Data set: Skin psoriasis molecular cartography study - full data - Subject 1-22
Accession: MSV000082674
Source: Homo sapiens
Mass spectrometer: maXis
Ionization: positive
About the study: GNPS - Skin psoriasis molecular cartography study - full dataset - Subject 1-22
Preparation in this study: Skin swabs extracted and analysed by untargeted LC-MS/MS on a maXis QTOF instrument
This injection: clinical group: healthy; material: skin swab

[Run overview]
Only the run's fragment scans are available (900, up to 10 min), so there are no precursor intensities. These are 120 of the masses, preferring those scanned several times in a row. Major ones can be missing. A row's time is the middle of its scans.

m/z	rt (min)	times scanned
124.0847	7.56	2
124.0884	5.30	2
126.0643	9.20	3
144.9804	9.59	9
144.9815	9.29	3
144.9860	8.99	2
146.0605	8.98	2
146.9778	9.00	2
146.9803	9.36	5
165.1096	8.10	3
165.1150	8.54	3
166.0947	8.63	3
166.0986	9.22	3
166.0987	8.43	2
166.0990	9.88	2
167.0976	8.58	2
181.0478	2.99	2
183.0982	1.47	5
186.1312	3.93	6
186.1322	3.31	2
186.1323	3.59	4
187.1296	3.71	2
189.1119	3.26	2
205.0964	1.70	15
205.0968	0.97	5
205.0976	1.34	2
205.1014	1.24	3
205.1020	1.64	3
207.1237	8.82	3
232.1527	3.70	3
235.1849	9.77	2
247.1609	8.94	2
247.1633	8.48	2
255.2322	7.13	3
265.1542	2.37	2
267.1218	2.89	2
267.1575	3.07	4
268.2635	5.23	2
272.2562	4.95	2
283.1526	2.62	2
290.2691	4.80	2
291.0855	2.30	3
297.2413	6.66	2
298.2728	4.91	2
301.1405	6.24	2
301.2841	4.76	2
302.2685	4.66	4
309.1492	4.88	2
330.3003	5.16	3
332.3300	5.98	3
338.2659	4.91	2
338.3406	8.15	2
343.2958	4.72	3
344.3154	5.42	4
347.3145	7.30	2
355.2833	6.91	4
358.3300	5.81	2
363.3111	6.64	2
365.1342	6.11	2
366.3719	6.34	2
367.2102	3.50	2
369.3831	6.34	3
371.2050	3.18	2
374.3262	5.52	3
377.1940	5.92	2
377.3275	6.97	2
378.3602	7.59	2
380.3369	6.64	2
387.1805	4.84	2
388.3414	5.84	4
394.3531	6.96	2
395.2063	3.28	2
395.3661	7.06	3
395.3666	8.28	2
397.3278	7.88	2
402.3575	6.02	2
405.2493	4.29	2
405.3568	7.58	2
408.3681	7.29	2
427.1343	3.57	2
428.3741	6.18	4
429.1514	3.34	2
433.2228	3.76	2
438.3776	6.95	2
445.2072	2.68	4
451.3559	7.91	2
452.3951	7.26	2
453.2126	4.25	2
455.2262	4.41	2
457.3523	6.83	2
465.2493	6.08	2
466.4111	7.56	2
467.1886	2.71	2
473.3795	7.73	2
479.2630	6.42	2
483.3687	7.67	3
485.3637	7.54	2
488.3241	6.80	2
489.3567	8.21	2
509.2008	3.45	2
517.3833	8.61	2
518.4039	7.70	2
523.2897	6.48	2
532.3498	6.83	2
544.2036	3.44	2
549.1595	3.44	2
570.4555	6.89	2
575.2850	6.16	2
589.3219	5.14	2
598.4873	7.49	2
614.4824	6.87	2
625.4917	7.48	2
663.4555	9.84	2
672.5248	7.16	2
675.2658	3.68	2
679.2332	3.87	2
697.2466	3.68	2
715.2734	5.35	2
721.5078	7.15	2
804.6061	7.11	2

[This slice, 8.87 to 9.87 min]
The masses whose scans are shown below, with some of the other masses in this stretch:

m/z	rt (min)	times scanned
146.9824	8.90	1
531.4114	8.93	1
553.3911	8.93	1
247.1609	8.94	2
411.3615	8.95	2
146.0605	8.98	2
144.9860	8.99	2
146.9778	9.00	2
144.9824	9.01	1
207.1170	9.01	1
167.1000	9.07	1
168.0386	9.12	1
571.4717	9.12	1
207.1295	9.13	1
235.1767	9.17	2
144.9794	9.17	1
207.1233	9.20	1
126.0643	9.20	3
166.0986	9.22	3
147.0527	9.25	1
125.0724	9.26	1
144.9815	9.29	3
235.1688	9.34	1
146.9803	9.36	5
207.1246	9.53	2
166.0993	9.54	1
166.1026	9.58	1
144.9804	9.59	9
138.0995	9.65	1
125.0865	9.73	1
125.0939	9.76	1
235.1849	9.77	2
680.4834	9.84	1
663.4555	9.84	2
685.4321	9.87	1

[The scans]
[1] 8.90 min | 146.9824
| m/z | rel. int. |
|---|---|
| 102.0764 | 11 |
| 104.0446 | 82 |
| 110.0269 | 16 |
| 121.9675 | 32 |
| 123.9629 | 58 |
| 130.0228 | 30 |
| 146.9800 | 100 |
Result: Reads as inorganic or metal-containing ion. A better scan would help confirm this. Confidence 0.57.

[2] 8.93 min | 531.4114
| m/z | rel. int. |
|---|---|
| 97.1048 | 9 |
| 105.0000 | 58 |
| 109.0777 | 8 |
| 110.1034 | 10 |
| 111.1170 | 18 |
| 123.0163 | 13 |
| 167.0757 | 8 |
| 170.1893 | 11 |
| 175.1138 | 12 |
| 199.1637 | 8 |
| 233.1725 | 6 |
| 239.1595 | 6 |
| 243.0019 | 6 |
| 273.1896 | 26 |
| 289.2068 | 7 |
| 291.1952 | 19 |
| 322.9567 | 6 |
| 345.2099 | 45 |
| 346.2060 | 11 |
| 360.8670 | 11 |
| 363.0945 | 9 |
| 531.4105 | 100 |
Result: Tentatively CCCCCCCCCCCCOC(=O)CCSCCC(=O)OCCCCCCC(O)CCCCC or a related isomer (C30H58O5S, [M+H]+). A better scan would help confirm this. Confidence 0.68.
Candidates for C30H58O5S [M+H]+, with the chance of each: CCCCCCCCCCCCOC(=O)CCSCCC(=O)OCCCCCCC(O)CCCCC: 0.29; Didodecyl 3,3'-sulphinylbispropionate, CCCCCCCCCCCCOC(=O)CC[S+]([O-])CCC(=O)OCCCCCCCCCCCC: 0.24; something else: 0.47
Peak formulas, by exact mass: 105.0000 C3H5O2S+; 111.1170 C8H15+; 175.1138 C9H19OS+; 273.1896 C15H29O2S+; 291.1952 C18H27O3+; 345.2099 C18H33O4S+; 531.4105 C30H59O5S+ (precursor)

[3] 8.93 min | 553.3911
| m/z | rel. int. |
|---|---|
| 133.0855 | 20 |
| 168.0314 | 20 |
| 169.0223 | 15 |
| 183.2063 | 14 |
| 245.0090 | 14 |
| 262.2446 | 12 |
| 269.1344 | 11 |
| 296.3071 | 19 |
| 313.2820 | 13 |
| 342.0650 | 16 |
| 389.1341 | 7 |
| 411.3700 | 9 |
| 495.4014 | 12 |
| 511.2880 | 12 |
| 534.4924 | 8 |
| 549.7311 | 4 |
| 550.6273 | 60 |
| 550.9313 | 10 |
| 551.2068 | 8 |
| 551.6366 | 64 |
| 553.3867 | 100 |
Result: Appears at about the same time as scan 2, and the two masses fit one molecule, C30H58O5S, as [M+H]+ there and [M+Na]+ here. The ion is then C30H58NaO5S+.

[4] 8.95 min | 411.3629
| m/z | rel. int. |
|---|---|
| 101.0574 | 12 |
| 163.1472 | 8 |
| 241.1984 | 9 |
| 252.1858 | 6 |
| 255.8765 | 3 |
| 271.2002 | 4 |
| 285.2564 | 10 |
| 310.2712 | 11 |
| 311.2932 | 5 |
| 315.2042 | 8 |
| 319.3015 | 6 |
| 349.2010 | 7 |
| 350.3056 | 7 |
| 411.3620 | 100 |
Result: Tentative composition C29H47O+. A better scan would help confirm this.

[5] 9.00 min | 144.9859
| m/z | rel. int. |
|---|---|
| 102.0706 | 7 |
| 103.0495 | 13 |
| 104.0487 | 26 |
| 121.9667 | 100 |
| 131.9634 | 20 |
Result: Reads as inorganic or metal-containing ion. Confidence 0.80.

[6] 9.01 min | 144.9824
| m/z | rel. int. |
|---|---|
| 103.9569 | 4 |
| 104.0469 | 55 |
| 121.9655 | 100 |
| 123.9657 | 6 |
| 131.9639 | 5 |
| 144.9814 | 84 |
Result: Reads as inorganic or metal-containing ion. Confidence 0.80.

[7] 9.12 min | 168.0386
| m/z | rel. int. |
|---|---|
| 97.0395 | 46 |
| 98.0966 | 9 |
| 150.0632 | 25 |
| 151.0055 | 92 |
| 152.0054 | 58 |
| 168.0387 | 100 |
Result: Small ions: 97.0395 C4H5N2O+.

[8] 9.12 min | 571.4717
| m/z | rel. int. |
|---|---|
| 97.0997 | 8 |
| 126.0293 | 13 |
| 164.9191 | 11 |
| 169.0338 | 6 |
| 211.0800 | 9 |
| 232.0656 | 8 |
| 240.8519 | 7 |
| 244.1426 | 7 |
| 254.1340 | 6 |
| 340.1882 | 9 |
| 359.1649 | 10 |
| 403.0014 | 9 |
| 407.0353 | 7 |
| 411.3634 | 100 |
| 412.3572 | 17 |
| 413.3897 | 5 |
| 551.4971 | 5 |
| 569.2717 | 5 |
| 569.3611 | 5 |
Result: Tentative composition C37H63O4+. A better scan would help confirm this. Confidence 0.70.
Peak formulas, by exact mass: 411.3634 C29H47O+

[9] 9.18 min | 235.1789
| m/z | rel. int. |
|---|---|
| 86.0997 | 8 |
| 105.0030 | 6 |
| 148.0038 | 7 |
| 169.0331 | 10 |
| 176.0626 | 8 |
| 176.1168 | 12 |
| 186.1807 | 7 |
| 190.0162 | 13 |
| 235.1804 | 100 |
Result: Tentative composition C14H23N2O+. A better scan would help confirm this.

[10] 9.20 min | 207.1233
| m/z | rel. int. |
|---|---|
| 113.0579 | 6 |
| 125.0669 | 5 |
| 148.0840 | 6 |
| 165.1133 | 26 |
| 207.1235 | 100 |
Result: Ion C10H15N4O+, likely [M+H]+ of C10H14N4O; structure open. A better scan would help confirm this. Confidence 0.88.
Peak formulas, by exact mass: 165.1133 C8H13N4+; 207.1235 C10H15N4O+ (precursor)

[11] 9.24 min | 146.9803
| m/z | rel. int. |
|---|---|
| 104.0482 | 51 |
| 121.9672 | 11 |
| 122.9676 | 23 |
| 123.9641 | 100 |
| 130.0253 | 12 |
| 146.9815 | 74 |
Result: Reads as inorganic or metal-containing ion. Confidence 0.80.

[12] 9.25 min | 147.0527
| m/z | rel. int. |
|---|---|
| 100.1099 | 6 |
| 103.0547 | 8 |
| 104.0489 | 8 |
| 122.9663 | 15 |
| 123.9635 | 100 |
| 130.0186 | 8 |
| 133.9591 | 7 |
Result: Reads as inorganic or metal-containing ion. A better scan would help confirm this. Confidence 0.67.

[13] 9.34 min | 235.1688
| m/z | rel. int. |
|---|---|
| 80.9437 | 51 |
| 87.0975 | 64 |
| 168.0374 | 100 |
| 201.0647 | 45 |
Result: Tentative composition C15H23O2+.

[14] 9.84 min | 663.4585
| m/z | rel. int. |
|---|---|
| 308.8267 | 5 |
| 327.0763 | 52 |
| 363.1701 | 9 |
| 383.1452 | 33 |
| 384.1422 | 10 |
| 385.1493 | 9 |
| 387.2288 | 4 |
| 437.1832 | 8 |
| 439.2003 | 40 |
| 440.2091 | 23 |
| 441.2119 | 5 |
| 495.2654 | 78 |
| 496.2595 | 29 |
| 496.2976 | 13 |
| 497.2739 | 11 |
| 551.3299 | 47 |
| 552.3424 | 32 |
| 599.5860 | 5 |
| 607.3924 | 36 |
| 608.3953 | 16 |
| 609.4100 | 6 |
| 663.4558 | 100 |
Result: [M+H]+ of C42H63O4P. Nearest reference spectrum Tris(2,4-di-tert-butylphenyl)phosphate, CC(C)(C)c1ccc(OP(=O)(Oc2ccc(C(C)(C)C)cc2C(C)(C)C)Oc2ccc(C(C)(C)C)cc2C(C)(C)C)c(C(C)(C)C)c1; the fit is partial, so an isomer is as likely.
Peak formulas, by exact mass: 327.0763 C18H16O4P+; 439.2003 C26H32O4P+; 440.2091 C26H33O4P+•; 495.2654 C30H40O4P+; 551.3299 C34H48O4P+; 607.3924 C38H56O4P+; 663.4558 C42H64O4P+ (precursor)

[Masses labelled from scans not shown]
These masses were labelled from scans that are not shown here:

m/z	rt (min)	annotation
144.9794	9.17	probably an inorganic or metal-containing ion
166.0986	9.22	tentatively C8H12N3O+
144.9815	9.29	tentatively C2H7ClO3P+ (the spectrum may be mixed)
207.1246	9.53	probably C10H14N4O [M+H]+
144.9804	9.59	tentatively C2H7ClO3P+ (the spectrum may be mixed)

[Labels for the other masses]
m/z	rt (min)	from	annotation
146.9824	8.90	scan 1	probably an inorganic or metal-containing ion
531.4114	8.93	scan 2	tentatively CCCCCCCCCCCCOC(=O)CCSCCC(=O)OCCCCCCC(O)CCCCC or an isomer, C30H58O5S [M+H]+, usually a lab contaminant
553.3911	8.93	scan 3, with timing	probably [M+Na]+ of the molecule that gives 531.4114 (tentatively CCCCCCCCCCCCOC(=O)CCSCCC(=O)OCCCCCCC(O)CCCCC or an isomer), usually a lab contaminant
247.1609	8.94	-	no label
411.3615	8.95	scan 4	tentatively C29H47O+
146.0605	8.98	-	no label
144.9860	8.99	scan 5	probably an inorganic or metal-containing ion
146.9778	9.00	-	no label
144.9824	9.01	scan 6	probably an inorganic or metal-containing ion
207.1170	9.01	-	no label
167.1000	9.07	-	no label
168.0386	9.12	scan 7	no label
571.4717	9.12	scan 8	tentatively C37H63O4+
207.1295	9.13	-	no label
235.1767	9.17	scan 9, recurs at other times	tentatively C14H23N2O+ (perhaps background, or a peak's tail)
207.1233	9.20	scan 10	probably C10H14N4O [M+H]+
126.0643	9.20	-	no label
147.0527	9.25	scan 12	probably an inorganic or metal-containing ion
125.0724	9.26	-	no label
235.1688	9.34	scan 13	tentatively C15H23O2+
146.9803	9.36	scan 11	probably an inorganic or metal-containing ion
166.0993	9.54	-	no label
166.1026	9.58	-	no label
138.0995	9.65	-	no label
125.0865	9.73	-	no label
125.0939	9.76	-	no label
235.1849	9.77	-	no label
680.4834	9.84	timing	probably [M+NH4]+ of the molecule that gives 663.4555 (tentatively Tris(2,4-di-tert-butylphenyl)phosphate or an isomer), usually a lab contaminant
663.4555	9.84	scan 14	tentatively Tris(2,4-di-tert-butylphenyl)phosphate or an isomer, C42H63O4P [M+H]+, usually a lab contaminant
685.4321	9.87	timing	probably [M+Na]+ of the molecule that gives 663.4555 (tentatively Tris(2,4-di-tert-butylphenyl)phosphate or an isomer), usually a lab contaminant

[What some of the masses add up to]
- At 8.93 min, 2 masses probably come from one molecule, tentatively CCCCCCCCCCCCOC(=O)CCSCCC(=O)OCCCCCCC(O)CCCCC or an isomer (C30H58O5S), usually a lab contaminant: 531.4114 [M+H]+ and 553.3911 [M+Na]+.
- At 9.84 min, 3 masses probably come from one molecule, tentatively Tris(2,4-di-tert-butylphenyl)phosphate or an isomer (C42H63O4P), usually a lab contaminant: 663.4555 [M+H]+, 685.4321 [M+Na]+ and 680.4834 [M+NH4]+.